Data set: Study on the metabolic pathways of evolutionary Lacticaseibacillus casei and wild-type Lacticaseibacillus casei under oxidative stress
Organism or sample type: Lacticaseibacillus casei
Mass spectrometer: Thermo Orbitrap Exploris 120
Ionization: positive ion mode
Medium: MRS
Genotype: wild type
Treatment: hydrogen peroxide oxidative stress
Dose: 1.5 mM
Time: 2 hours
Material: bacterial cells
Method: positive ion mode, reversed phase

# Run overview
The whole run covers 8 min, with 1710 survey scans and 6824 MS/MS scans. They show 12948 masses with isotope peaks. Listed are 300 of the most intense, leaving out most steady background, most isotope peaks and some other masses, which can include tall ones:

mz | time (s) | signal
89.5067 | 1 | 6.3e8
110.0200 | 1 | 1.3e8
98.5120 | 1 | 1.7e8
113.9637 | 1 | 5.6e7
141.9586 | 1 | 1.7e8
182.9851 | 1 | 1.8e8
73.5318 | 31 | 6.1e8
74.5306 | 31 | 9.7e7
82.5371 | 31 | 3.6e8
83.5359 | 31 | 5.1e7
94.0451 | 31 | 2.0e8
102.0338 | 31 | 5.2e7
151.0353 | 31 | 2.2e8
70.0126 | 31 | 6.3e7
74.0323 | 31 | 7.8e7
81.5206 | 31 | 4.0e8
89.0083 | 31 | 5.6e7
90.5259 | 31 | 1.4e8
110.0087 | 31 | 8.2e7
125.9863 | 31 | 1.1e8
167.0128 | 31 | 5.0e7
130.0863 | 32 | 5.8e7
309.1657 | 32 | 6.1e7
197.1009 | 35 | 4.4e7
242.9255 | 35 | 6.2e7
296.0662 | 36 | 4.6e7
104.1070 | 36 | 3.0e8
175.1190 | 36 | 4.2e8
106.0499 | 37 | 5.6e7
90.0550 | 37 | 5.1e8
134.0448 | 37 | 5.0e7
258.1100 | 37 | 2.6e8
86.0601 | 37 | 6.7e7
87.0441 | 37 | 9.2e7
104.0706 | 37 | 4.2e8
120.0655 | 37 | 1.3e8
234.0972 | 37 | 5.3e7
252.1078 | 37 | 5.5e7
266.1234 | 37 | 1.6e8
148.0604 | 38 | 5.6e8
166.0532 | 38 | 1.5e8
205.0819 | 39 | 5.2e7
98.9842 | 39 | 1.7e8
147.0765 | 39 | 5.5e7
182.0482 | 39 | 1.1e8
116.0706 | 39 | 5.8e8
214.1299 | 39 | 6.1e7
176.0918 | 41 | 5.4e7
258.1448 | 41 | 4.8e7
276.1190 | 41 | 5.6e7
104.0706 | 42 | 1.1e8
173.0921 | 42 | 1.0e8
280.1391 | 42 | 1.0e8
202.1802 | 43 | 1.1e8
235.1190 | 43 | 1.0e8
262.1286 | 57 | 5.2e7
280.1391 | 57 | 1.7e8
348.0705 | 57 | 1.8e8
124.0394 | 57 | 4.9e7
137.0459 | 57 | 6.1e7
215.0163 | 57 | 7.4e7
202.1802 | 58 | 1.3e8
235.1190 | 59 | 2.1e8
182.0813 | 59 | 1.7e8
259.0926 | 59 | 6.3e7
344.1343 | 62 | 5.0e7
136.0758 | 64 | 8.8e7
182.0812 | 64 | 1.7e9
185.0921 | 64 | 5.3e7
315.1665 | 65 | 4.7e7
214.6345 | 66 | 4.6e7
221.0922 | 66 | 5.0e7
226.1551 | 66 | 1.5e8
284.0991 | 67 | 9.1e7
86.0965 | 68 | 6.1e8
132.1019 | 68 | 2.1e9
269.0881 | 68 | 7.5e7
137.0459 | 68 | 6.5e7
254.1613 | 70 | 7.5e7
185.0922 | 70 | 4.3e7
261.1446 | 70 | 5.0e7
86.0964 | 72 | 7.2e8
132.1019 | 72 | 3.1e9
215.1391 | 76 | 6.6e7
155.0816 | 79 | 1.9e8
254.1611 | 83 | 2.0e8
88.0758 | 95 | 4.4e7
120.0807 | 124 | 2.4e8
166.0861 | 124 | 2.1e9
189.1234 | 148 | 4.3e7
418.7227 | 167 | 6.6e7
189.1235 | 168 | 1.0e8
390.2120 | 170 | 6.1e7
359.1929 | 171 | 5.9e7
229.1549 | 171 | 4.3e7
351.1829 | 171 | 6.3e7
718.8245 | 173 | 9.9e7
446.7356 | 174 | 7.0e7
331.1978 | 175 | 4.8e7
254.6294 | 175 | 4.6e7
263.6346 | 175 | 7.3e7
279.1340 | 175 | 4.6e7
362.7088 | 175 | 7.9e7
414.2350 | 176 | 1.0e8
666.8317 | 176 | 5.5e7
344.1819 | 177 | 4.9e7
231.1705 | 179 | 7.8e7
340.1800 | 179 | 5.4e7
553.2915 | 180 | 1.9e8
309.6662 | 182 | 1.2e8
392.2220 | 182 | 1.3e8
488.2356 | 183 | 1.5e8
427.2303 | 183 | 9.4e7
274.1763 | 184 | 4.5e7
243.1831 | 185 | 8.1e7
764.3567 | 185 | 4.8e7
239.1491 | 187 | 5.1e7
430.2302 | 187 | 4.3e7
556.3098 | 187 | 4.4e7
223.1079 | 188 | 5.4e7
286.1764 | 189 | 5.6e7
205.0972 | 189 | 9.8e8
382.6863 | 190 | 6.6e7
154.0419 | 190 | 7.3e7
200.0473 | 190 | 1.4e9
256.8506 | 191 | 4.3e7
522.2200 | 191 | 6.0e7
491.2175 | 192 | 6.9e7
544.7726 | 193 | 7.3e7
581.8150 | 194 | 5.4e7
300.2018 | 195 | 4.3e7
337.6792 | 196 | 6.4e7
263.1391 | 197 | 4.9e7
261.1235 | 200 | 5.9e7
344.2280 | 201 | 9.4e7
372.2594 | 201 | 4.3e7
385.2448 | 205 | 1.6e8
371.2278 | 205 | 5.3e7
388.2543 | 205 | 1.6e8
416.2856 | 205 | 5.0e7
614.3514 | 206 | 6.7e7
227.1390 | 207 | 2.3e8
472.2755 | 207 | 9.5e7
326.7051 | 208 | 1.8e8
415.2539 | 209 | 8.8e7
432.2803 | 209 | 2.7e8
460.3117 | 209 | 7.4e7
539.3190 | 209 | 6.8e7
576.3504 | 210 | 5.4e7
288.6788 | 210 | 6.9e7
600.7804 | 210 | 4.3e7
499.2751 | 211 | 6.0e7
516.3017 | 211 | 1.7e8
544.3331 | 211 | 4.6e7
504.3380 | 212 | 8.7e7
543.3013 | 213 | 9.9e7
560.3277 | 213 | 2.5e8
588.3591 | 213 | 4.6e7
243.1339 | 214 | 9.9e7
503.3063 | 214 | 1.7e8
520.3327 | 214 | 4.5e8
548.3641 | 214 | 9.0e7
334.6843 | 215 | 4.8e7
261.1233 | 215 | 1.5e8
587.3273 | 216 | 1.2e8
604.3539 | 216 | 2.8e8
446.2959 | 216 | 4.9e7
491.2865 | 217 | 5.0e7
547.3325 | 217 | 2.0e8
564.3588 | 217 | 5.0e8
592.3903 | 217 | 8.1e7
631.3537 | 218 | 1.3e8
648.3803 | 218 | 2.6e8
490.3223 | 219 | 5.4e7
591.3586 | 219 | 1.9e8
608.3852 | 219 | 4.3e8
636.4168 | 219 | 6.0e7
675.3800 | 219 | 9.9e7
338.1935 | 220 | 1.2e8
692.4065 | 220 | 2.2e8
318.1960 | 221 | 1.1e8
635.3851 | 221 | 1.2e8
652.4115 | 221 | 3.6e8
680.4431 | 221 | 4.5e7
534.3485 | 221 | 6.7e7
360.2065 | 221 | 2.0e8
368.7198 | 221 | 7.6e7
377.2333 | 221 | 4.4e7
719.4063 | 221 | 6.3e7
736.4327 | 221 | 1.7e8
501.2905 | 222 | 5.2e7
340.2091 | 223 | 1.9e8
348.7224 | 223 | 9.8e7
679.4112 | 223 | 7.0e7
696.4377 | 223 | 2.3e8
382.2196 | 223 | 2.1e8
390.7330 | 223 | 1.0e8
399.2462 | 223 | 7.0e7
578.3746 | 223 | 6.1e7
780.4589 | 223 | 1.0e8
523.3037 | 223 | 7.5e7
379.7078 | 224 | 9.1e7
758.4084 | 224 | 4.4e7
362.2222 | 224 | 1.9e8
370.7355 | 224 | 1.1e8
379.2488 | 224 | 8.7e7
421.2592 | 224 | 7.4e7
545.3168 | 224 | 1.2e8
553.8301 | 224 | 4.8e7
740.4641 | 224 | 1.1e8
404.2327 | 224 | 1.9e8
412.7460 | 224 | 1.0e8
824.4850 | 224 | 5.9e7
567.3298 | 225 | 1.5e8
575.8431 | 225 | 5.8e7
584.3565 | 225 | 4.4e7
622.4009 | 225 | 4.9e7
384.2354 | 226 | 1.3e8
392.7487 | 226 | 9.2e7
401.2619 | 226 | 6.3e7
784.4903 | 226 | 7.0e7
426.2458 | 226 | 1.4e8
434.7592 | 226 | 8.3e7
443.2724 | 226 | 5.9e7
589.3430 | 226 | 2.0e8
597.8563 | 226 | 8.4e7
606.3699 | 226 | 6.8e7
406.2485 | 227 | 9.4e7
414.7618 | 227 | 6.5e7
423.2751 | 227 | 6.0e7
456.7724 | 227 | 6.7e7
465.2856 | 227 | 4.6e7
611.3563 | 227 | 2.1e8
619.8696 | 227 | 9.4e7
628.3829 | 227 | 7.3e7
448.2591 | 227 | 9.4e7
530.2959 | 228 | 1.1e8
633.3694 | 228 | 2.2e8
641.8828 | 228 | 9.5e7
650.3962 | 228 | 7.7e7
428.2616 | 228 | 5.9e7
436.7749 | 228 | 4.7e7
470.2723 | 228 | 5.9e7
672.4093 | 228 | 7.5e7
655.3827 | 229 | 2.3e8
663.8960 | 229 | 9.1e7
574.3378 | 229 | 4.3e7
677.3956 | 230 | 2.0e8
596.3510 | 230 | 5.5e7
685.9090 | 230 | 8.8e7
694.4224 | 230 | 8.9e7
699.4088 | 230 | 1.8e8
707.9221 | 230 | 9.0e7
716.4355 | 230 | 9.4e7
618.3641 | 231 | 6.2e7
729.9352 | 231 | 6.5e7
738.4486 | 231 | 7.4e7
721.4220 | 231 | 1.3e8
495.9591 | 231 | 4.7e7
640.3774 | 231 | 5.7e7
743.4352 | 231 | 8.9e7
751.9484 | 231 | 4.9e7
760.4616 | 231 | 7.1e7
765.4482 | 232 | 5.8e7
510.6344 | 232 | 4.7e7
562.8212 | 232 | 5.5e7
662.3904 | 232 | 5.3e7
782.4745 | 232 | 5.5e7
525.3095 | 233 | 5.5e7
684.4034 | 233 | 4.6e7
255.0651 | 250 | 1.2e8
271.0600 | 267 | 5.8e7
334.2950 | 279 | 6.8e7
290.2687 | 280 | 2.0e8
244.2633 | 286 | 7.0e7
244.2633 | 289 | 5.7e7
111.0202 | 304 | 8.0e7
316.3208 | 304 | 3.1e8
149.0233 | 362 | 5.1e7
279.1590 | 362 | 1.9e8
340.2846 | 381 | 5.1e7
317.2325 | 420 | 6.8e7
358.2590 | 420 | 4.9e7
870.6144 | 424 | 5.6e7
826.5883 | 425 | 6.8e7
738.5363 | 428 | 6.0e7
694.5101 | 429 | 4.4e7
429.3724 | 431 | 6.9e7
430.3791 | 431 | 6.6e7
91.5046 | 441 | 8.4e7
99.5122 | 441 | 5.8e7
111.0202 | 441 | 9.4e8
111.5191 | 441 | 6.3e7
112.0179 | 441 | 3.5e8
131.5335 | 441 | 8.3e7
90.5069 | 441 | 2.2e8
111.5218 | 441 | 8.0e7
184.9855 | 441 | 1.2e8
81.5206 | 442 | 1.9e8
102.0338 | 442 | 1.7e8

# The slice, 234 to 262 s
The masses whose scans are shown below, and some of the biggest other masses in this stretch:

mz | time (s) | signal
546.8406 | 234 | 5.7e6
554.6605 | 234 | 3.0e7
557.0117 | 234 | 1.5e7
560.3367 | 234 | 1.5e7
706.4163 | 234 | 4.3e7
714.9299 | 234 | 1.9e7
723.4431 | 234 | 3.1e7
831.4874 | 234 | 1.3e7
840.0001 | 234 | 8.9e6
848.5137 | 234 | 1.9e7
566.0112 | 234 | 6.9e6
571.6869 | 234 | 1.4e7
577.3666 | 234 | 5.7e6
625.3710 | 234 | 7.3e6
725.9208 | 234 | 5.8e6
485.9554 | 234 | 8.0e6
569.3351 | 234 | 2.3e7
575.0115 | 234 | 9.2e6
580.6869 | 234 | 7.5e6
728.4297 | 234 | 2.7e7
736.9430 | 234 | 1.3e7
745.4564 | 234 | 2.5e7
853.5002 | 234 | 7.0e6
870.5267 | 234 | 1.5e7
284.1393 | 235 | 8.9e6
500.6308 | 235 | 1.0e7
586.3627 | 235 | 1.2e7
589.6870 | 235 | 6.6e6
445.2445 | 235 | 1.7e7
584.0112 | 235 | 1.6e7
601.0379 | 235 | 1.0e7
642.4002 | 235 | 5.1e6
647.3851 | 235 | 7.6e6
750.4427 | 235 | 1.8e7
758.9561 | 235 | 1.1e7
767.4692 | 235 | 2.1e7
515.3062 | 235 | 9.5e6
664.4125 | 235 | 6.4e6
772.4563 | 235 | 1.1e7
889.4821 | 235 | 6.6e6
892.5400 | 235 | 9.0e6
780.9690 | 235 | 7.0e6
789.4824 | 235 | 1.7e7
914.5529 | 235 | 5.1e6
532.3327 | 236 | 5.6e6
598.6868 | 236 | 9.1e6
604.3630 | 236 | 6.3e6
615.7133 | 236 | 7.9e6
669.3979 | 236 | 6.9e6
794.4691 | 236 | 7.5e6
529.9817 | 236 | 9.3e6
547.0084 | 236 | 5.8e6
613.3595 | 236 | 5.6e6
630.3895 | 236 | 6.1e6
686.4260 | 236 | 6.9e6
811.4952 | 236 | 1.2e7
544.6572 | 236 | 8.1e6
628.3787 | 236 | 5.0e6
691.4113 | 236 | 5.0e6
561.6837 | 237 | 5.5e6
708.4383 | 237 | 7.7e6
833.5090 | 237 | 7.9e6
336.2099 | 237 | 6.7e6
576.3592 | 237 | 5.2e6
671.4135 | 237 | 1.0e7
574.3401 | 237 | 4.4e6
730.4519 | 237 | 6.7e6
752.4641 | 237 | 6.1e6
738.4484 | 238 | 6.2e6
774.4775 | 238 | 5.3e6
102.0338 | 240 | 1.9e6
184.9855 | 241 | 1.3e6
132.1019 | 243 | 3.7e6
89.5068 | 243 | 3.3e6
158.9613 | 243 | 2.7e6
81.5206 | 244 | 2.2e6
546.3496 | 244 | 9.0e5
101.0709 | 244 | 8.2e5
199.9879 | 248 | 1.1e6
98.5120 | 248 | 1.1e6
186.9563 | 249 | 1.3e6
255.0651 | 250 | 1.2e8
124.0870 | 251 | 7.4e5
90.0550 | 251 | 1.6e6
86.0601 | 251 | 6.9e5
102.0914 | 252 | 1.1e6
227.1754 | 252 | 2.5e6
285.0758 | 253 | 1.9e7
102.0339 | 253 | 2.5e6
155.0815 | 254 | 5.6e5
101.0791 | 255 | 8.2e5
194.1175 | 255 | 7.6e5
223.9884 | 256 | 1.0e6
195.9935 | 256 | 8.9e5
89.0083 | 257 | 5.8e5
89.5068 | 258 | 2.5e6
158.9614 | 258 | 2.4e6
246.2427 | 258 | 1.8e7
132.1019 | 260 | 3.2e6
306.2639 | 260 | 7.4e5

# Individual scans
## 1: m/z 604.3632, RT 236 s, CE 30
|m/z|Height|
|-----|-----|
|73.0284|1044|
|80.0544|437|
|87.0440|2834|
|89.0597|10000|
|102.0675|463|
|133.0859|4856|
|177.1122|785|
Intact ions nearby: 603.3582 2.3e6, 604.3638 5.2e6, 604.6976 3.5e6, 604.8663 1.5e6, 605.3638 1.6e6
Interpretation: By mass alone: 133.0859 C6H13O3+, 89.0597 C4H9O2+, 87.0440 C4H7O2+, 73.0284 C3H5O2+. No confident formula. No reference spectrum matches. The spectrum may be mixed.

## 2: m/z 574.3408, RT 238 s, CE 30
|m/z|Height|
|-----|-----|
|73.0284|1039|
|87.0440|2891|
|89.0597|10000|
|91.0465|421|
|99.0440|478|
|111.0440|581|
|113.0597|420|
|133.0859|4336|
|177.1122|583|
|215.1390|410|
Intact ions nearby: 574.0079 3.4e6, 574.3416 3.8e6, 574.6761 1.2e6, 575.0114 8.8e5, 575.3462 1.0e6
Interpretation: Ion C25H52NO13+, likely [M+NH4]+ of C25H48O13; structure open. (p = 0.76) The spectrum may be mixed.
Peak formulas, by exact mass:
73.0284 C3H5O2+
87.0440 C4H7O2+
89.0597 C4H9O2+
99.0440 C5H7O2+
111.0440 C6H7O2+
113.0597 C6H9O2+
133.0859 C6H13O3+
177.1122 C8H17O4+

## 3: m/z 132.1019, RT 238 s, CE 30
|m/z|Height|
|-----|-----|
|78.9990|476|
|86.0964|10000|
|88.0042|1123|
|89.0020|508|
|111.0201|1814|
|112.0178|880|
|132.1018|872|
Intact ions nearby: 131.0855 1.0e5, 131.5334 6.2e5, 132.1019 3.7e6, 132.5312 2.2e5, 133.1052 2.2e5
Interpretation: Ion C6H14NO2+, likely [M+H]+ of C6H13NO2; structure open. (p = 0.93). Class: Carboxylic acids and derivatives. This scan alone may not settle the call.
Structure candidates for C6H13NO2 [M+H]+, most likely first:
Leucine, CC(C)CC(N)C(=O)O 0.12
Isoleucine, CCC(C)C(N)C(=O)O 0.06
Norleucine, CCCCC(N)C(=O)O 0.04
none of these 0.78
Peak formulas, by exact mass:
86.0964 C5H12N+
132.1018 precursor

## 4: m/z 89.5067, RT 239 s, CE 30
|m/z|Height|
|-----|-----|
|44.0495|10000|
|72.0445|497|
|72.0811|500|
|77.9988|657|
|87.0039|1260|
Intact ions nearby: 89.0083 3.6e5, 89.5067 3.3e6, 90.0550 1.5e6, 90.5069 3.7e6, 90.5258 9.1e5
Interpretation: No confident formula. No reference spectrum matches.

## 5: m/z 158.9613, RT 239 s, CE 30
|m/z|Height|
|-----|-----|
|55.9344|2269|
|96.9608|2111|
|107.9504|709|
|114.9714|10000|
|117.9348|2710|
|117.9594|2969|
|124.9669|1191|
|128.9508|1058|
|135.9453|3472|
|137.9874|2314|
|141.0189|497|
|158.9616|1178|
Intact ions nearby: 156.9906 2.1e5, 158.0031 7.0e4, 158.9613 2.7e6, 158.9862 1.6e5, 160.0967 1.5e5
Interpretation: Likely salt cluster ion. (p = 0.80)

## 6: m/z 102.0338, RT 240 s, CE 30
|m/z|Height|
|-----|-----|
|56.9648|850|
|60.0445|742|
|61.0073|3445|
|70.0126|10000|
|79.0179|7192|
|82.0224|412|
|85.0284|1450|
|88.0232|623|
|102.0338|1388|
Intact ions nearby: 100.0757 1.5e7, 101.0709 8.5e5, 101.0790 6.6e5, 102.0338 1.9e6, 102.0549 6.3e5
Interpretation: No confident formula. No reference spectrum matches.

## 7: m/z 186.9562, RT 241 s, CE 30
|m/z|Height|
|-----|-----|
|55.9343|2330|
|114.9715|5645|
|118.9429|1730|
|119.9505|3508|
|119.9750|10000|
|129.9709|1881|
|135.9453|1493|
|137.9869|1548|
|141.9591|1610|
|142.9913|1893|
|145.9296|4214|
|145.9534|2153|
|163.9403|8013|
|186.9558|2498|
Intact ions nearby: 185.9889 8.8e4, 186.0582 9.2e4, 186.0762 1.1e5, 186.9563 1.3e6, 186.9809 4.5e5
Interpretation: Likely inorganic or metal-containing ion. (p = 0.80)

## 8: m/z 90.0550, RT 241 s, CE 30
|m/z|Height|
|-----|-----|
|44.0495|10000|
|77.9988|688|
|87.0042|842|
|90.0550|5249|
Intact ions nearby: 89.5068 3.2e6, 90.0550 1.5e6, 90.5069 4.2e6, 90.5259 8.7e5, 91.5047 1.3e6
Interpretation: Ion C3H8NO2+, likely [M+H]+ of C3H7NO2; structure open. (p = 0.92) Class: Carboxylic acids and derivatives. This scan alone may not settle the call. The spectrum may be mixed.
Structure candidates for C3H7NO2 [M+H]+, most likely first:
Alanine, CC(N)C(=O)O 0.46
Sarcosine, CNCC(=O)O 0.12
none of these 0.42
Peak formulas, by exact mass:
44.0495 C2H6N+
90.0550 precursor

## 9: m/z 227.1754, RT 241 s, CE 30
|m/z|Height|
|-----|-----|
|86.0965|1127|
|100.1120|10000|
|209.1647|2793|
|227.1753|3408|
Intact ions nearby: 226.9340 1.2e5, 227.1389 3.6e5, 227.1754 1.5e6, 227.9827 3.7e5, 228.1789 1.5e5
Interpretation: Tentatively 1,8-diazacyclotetradecane-2,7-dione, O=C1CCCCC(=O)NCCCCCCN1 (C12H22N2O2, [M+H]+). (p = 0.52).
Structure candidates for C12H22N2O2 [M+H]+, most likely first:
1,8-diazacyclotetradecane-2,7-dione, O=C1CCCCC(=O)NCCCCCCN1 0.52
none of these 0.48
Peak formulas, by exact mass:
86.0965 C5H12N+
100.1120 C6H14N+
209.1647 C12H21N2O+
227.1753 precursor

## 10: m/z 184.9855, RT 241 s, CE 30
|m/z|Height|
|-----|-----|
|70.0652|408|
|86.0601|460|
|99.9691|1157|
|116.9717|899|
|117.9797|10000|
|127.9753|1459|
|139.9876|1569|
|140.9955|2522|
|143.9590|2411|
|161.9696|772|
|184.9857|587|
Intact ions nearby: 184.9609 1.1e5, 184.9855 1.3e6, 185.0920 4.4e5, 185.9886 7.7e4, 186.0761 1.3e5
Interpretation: Likely inorganic or metal-containing ion. (p = 0.80)

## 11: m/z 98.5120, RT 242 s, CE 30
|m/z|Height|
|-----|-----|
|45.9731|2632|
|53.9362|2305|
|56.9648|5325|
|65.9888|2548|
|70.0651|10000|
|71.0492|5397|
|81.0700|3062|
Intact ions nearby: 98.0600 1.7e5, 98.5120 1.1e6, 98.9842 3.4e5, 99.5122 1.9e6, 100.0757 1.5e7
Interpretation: No confident formula. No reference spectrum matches.

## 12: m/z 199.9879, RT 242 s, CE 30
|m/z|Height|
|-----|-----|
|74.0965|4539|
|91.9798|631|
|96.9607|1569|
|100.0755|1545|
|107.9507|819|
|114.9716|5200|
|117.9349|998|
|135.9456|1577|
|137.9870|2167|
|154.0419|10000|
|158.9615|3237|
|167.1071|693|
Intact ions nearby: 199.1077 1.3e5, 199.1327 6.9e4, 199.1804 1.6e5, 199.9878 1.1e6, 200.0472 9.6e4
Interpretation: No confident formula. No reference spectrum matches.

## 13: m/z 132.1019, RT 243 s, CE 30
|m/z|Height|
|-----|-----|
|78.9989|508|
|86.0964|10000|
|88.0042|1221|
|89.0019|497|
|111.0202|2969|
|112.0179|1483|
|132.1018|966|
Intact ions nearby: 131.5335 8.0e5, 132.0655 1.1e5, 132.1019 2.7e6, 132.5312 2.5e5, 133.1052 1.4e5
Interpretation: Ion C6H14NO2+, likely [M+H]+ of C6H13NO2; structure open. (p = 0.93). Class: Carboxylic acids and derivatives. This scan alone may not settle the call.
Structure candidates for C6H13NO2 [M+H]+, most likely first:
Leucine, CC(C)CC(N)C(=O)O 0.12
Isoleucine, CCC(C)C(N)C(=O)O 0.06
Norleucine, CCCCC(N)C(=O)O 0.04
none of these 0.78
Peak formulas, by exact mass:
86.0964 C5H12N+
132.1018 precursor

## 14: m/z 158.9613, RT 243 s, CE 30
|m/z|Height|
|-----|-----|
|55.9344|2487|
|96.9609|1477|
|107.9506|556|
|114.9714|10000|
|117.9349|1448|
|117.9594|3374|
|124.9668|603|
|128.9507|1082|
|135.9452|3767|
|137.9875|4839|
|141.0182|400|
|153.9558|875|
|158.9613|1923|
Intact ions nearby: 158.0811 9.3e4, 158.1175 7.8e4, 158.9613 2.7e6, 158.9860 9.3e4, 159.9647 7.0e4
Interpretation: Likely salt cluster ion. (p = 0.80)

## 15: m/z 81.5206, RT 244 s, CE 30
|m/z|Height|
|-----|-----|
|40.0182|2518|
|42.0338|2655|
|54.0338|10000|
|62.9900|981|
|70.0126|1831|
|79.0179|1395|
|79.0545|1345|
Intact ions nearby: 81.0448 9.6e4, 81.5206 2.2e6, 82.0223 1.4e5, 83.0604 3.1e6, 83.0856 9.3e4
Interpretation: No confident formula. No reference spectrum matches.

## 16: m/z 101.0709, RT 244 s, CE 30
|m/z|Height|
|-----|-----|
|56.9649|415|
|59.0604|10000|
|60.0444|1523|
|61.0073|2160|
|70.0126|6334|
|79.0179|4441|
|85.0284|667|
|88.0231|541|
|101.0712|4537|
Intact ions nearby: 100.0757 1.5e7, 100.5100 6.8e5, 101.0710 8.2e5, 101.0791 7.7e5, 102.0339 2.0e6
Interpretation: Neutral losses: C2H2O to 59.0604. By mass alone: 60.0444 C2H6NO+, 59.0604 C2H7N2+. No confident formula. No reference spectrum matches. The spectrum may be mixed.

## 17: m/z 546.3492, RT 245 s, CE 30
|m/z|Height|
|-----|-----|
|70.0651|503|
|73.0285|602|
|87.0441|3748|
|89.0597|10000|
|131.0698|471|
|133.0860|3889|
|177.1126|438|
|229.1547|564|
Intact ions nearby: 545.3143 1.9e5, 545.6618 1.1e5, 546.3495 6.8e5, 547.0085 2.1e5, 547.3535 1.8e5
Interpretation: Ion C24H52NO12+, likely [M+NH4]+ of C24H48O12; structure open. (p = 0.85).
Structure candidates, most likely first:
C=COCCOCCOCCOCCOCCOCCOCCOCCOCCOCCOCCO as [M+NH4]+ 0.32
C1COCCOCCOCCOCCOCCOCCOCCOCCOCCOCCOCCO1 as [M+NH4]+ 0.07
NCCOCCOCCOCCOCCOCCOCCOCCOCCOCCOCCOCCO as [M+H]+ 0.05
C=CCOCC(O)COCCOCCOCCOCCOCCOCCOCCOCCOCCO as [M+NH4]+ (in silico) 0.03
none of these 0.53
Peak formulas, by exact mass:
73.0285 C3H5O2+
87.0441 C4H7O2+
89.0597 C4H9O2+
131.0698 C6H11O3+
133.0860 C6H13O3+
177.1126 C8H17O4+

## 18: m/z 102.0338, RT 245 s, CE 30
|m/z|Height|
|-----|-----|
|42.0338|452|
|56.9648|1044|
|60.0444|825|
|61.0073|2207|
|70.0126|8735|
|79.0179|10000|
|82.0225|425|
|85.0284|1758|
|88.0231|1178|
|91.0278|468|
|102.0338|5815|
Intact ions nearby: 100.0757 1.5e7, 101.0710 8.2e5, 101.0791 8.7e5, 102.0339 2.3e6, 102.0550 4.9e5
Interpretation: No confident formula. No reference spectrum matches.

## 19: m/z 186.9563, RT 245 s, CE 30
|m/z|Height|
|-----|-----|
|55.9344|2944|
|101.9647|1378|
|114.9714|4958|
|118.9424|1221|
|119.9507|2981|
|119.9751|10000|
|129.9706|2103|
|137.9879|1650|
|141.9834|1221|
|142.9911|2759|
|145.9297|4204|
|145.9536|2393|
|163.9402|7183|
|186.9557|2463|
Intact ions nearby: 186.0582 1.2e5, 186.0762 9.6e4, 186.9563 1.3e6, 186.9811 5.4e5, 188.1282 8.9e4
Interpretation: Likely inorganic or metal-containing ion. (p = 0.80)

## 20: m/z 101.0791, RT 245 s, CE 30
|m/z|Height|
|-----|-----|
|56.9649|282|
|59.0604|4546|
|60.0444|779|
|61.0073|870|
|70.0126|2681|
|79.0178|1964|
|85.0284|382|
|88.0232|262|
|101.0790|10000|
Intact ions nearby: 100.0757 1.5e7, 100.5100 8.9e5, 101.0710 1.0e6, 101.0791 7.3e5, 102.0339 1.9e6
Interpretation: No confident formula. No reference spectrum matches. The spectrum may be mixed.

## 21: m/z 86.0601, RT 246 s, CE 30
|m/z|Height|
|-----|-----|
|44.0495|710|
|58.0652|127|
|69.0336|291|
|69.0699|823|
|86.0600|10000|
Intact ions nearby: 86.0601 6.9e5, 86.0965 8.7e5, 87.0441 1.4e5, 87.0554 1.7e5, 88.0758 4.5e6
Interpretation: Ion C4H8NO+, likely [M+H]+ of C4H7NO; structure open. (p = 0.98) The spectrum may be mixed.
Peak formulas, by exact mass:
44.0495 C2H6N+
58.0652 C3H8N+
69.0336 C4H5O+
86.0600 precursor

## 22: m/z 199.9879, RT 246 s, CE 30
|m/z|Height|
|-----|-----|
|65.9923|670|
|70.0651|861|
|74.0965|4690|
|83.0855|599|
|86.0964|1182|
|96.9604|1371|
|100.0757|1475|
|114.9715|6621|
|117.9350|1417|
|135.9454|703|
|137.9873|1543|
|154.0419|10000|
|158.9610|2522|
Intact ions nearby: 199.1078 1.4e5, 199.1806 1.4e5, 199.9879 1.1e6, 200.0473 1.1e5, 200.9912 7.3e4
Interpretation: No confident formula. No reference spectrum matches.

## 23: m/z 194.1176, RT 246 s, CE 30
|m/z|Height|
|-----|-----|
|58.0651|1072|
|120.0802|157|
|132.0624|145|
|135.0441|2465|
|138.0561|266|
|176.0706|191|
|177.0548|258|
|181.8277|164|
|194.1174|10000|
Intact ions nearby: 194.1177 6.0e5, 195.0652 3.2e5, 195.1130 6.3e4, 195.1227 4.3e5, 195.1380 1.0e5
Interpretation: Neutral losses: C4H8 to 138.0561, C3H9N to 135.0441. By mass alone: 58.0651 C3H8N+. No confident formula. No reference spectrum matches.

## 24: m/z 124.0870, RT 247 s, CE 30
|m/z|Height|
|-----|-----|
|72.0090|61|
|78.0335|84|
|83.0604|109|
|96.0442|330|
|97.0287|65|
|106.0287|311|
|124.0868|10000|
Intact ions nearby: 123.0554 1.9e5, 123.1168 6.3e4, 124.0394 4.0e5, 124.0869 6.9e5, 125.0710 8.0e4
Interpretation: Tentative composition C6H10N3+. This scan alone may not settle the call.

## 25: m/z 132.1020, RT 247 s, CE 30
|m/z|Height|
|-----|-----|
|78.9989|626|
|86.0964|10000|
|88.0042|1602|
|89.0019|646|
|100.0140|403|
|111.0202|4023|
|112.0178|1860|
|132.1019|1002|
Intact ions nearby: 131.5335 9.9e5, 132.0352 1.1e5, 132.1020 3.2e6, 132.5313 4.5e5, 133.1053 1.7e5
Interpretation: Ion C6H14NO2+, likely [M+H]+ of C6H13NO2; structure open. (p = 0.93). Class: Carboxylic acids and derivatives. This scan alone may not settle the call.
Structure candidates for C6H13NO2 [M+H]+, most likely first:
Leucine, CC(C)CC(N)C(=O)O 0.12
Isoleucine, CCC(C)C(N)C(=O)O 0.06
Norleucine, CCCCC(N)C(=O)O 0.04
none of these 0.78
Peak formulas, by exact mass:
86.0964 C5H12N+
132.1019 precursor

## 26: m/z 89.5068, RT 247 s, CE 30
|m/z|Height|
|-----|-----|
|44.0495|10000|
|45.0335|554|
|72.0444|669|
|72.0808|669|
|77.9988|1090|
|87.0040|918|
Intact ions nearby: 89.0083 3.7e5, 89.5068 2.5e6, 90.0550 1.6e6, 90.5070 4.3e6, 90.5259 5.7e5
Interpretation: No confident formula. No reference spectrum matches. The spectrum may be mixed.

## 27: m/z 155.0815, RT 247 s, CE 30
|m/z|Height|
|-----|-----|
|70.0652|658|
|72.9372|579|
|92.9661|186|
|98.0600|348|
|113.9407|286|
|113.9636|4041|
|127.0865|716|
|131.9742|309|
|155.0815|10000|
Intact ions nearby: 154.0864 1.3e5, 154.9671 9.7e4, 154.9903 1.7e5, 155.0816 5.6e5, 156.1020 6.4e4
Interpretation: Ion formula C7H11N2O2+; adduct and structure open.

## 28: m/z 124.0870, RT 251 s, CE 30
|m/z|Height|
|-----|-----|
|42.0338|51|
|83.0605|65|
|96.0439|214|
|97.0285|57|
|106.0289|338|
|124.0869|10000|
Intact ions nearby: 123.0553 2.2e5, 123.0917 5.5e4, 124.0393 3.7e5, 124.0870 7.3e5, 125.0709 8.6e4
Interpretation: Tentative composition C6H10N3+. This scan alone may not settle the call.

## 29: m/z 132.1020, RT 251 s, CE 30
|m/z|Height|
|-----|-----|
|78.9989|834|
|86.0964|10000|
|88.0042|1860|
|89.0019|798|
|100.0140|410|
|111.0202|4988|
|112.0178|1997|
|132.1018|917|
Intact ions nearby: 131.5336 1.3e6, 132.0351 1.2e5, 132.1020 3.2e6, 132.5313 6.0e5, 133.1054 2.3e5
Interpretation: Ion C6H14NO2+, likely [M+H]+ of C6H13NO2; structure open. (p = 0.93). Class: Carboxylic acids and derivatives. This scan alone may not settle the call.
Structure candidates for C6H13NO2 [M+H]+, most likely first:
Leucine, CC(C)CC(N)C(=O)O 0.12
Isoleucine, CCC(C)C(N)C(=O)O 0.06
Norleucine, CCCCC(N)C(=O)O 0.04
none of these 0.78
Peak formulas, by exact mass:
86.0964 C5H12N+
132.1018 precursor

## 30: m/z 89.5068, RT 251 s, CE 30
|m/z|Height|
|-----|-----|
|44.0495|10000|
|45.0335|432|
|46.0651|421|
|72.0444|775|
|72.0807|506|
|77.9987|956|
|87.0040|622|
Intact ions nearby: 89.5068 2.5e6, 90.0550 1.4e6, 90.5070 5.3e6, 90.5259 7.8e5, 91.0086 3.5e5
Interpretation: No confident formula. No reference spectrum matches.

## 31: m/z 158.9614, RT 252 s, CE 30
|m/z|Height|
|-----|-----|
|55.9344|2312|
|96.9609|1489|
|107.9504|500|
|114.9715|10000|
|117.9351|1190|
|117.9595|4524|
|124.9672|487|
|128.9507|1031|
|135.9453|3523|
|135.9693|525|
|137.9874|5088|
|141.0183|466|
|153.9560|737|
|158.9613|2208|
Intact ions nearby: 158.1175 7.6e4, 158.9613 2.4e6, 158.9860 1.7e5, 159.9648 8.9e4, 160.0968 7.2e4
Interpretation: Likely salt cluster ion. (p = 0.80)

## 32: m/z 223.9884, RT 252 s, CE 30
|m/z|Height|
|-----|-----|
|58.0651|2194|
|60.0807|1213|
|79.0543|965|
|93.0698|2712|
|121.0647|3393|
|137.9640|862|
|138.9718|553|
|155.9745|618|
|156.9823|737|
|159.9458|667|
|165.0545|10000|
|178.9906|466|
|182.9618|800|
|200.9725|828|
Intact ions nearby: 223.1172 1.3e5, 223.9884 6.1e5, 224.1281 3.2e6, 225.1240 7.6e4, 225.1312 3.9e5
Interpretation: No confident formula. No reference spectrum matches. The spectrum may be mixed.

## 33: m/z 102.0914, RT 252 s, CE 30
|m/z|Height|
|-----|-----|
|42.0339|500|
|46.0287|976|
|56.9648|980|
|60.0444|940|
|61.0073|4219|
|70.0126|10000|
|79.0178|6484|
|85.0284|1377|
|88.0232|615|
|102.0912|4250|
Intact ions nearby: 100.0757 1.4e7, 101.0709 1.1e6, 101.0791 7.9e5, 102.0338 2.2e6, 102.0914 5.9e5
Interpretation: Tentative composition C5H12NO+. Some main peaks are unassigned, so the spectrum may be mixed. The spectrum may be mixed.

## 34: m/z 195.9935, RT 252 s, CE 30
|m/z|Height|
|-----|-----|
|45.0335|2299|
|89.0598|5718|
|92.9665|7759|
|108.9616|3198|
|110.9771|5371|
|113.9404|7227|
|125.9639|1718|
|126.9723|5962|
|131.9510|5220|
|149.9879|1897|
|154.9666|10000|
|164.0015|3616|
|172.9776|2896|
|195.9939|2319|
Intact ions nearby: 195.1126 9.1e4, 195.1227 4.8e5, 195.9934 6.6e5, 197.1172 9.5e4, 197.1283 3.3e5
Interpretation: Likely inorganic or metal-containing ion. (p = 0.80)

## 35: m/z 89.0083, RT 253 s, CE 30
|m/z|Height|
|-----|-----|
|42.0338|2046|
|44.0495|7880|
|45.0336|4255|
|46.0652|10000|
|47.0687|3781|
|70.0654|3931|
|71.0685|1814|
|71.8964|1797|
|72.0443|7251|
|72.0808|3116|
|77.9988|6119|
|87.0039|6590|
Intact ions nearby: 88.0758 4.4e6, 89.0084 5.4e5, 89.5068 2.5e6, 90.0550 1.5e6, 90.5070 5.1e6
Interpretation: No confident formula. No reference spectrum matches. The spectrum may be mixed.

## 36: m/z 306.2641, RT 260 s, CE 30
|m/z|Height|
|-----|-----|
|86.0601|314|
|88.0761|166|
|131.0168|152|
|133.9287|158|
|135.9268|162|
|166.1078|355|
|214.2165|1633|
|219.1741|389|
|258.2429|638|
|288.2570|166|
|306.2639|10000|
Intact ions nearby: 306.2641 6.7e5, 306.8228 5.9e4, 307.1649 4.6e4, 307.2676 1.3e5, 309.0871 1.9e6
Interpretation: Ion formula C16H36NO4+; adduct and structure open. (p = 0.97).
Structure candidates, most likely first:
CCCCCCCCCC[N+](CO)(CCO)CC(O)CO as [M]+ (in silico) 0.09
CCCCCCCCCC[N+](CCO)(CCO)CC(O)O as [M]+ (in silico) 0.08
3-[decyl(2,3-dihydroxypropyl)amino]propane-1,2-diol, CCCCCCCCCCN(CC(O)CO)CC(O)CO as [M+H]+ 0.03
none of these 0.80
Peak formulas, by exact mass:
86.0601 C4H8NO+
88.0761 C4H10NO+
166.1078 C6H16NO4+
214.2165 C13H28NO+
258.2429 C15H32NO2+
306.2639 precursor

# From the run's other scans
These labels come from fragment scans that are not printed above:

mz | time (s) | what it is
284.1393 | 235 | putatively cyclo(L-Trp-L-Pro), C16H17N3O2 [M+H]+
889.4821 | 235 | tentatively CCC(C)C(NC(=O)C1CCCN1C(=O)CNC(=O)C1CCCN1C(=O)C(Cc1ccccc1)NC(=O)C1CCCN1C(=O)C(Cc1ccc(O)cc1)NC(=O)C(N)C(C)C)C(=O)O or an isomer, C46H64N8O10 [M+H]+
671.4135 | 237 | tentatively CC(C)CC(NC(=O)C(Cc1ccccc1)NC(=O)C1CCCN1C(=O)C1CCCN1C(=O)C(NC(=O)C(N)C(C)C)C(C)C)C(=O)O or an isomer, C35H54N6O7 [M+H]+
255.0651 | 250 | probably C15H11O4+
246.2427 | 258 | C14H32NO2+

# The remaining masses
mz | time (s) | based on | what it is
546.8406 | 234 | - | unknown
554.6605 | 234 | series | likely an ethoxylated polymer, in a series 44.026 Da apart in neutral mass
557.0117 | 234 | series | likely an ethoxylated polymer, in a series 44.026 Da apart in neutral mass
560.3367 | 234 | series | likely an ethoxylated polymer, in a series 44.026 Da apart in neutral mass
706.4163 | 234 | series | likely an ethoxylated polymer, in a series 44.026 Da apart in neutral mass
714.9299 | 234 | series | likely an ethoxylated polymer, in a series 44.026 Da apart in neutral mass
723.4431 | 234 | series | likely an ethoxylated polymer, in a series 44.026 Da apart in neutral mass
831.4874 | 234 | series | likely an ethoxylated polymer, in a series 44.026 Da apart in neutral mass
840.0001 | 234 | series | likely an ethoxylated polymer, in a series 44.026 Da apart in neutral mass
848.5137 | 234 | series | likely an ethoxylated polymer, in a series 44.026 Da apart in neutral mass
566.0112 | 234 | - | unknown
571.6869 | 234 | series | likely an ethoxylated polymer, in a series 44.026 Da apart in neutral mass
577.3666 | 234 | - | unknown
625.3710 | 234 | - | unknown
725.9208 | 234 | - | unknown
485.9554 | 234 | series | likely an ethoxylated polymer, in a series 44.026 Da apart in neutral mass
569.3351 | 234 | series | likely an ethoxylated polymer, in a series 44.026 Da apart in neutral mass
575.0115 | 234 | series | likely an ethoxylated polymer, in a series 44.026 Da apart in neutral mass
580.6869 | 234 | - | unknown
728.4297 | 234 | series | likely an ethoxylated polymer, in a series 44.026 Da apart in neutral mass
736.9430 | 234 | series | likely an ethoxylated polymer, in a series 44.026 Da apart in neutral mass
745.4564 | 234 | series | likely an ethoxylated polymer, in a series 44.026 Da apart in neutral mass
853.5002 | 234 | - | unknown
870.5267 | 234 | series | likely an ethoxylated polymer, in a series 44.026 Da apart in neutral mass
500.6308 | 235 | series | likely an ethoxylated polymer, in a series 44.026 Da apart in neutral mass
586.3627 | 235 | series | likely an ethoxylated polymer, in a series 44.026 Da apart in neutral mass
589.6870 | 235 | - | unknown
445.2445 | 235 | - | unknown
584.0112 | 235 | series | likely an ethoxylated polymer, in a series 44.026 Da apart in neutral mass
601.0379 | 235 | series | likely an ethoxylated polymer, in a series 44.026 Da apart in neutral mass
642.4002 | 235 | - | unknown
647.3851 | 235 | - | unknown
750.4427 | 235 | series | likely an ethoxylated polymer, in a series 44.026 Da apart in neutral mass
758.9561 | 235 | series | likely an ethoxylated polymer, in a series 44.026 Da apart in neutral mass
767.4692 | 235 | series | likely an ethoxylated polymer, in a series 44.026 Da apart in neutral mass
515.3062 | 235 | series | likely an ethoxylated polymer, in a series 44.026 Da apart in neutral mass
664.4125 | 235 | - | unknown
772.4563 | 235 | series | likely an ethoxylated polymer, in a series 44.026 Da apart in neutral mass
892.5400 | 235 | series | likely an ethoxylated polymer, in a series 44.026 Da apart in neutral mass
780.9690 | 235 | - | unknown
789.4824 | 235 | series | likely an ethoxylated polymer, in a series 44.026 Da apart in neutral mass
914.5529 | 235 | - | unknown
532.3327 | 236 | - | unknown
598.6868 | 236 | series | likely an ethoxylated polymer, in a series 44.026 Da apart in neutral mass
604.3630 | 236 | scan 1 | unknown
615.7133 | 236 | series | likely an ethoxylated polymer, in a series 44.026 Da apart in neutral mass
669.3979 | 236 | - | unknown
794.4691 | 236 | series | likely an ethoxylated polymer, in a series 44.026 Da apart in neutral mass
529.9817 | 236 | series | likely an ethoxylated polymer, in a series 44.026 Da apart in neutral mass
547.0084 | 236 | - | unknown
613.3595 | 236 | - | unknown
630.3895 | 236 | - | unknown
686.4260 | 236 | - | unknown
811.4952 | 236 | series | likely an ethoxylated polymer, in a series 44.026 Da apart in neutral mass
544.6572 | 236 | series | likely an ethoxylated polymer, in a series 44.026 Da apart in neutral mass
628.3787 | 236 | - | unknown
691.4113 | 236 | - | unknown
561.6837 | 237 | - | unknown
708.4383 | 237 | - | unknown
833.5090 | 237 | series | likely an ethoxylated polymer, in a series 44.026 Da apart in neutral mass
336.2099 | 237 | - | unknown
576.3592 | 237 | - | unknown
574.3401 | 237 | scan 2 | probably C25H48O13 [M+NH4]+ (the spectrum may be mixed)
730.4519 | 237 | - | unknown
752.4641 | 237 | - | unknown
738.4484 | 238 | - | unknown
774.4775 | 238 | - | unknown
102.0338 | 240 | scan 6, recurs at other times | unknown (perhaps background, or a peak's tail)
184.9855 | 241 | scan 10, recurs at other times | probably an inorganic or metal-containing ion (perhaps background, or a peak's tail)
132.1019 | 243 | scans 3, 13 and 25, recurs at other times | probably C6H13NO2 [M+H]+ (perhaps background, or a peak's tail)
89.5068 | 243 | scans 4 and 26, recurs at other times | unknown (perhaps background, or a peak's tail)
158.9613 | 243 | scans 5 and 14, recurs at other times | probably a salt cluster ion (perhaps background, or a peak's tail)
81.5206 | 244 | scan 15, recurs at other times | unknown (perhaps background, or a peak's tail)
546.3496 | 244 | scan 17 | probably C24H48O12 [M+NH4]+
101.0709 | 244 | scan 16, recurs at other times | unknown (perhaps background, or a peak's tail)
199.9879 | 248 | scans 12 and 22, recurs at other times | unknown (perhaps background, or a peak's tail)
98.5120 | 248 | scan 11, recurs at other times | unknown (perhaps background, or a peak's tail)
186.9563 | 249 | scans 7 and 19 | probably an inorganic or metal-containing ion
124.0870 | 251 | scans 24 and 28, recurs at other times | tentatively C6H10N3+ (perhaps background, or a peak's tail)
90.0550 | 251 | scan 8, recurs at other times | probably C3H7NO2 [M+H]+ (the spectrum may be mixed) (perhaps background, or a peak's tail)
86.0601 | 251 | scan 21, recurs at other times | probably C4H7NO [M+H]+ (the spectrum may be mixed) (perhaps background, or a peak's tail)
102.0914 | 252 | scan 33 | tentatively C5H12NO+ (the spectrum may be mixed)
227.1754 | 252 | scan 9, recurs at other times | tentatively 1,8-diazacyclotetradecane-2,7-dione, C12H22N2O2 [M+H]+, usually a lab contaminant (perhaps background, or a peak's tail)
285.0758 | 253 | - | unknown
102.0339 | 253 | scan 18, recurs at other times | unknown (perhaps background, or a peak's tail)
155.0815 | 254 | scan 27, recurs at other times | probably C7H11N2O2+ (perhaps background, or a peak's tail)
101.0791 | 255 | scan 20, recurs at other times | unknown (perhaps background, or a peak's tail)
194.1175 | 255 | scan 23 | unknown
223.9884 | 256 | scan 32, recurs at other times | unknown (perhaps background, or a peak's tail)
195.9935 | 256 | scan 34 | probably an inorganic or metal-containing ion
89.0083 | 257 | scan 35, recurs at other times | unknown (perhaps background, or a peak's tail)
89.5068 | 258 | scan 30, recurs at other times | unknown (perhaps background, or a peak's tail)
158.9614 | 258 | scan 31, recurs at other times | probably a salt cluster ion (perhaps background, or a peak's tail)
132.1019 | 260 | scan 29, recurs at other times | probably C6H13NO2 [M+H]+ (perhaps background, or a peak's tail)
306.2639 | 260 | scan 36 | C16H36NO4+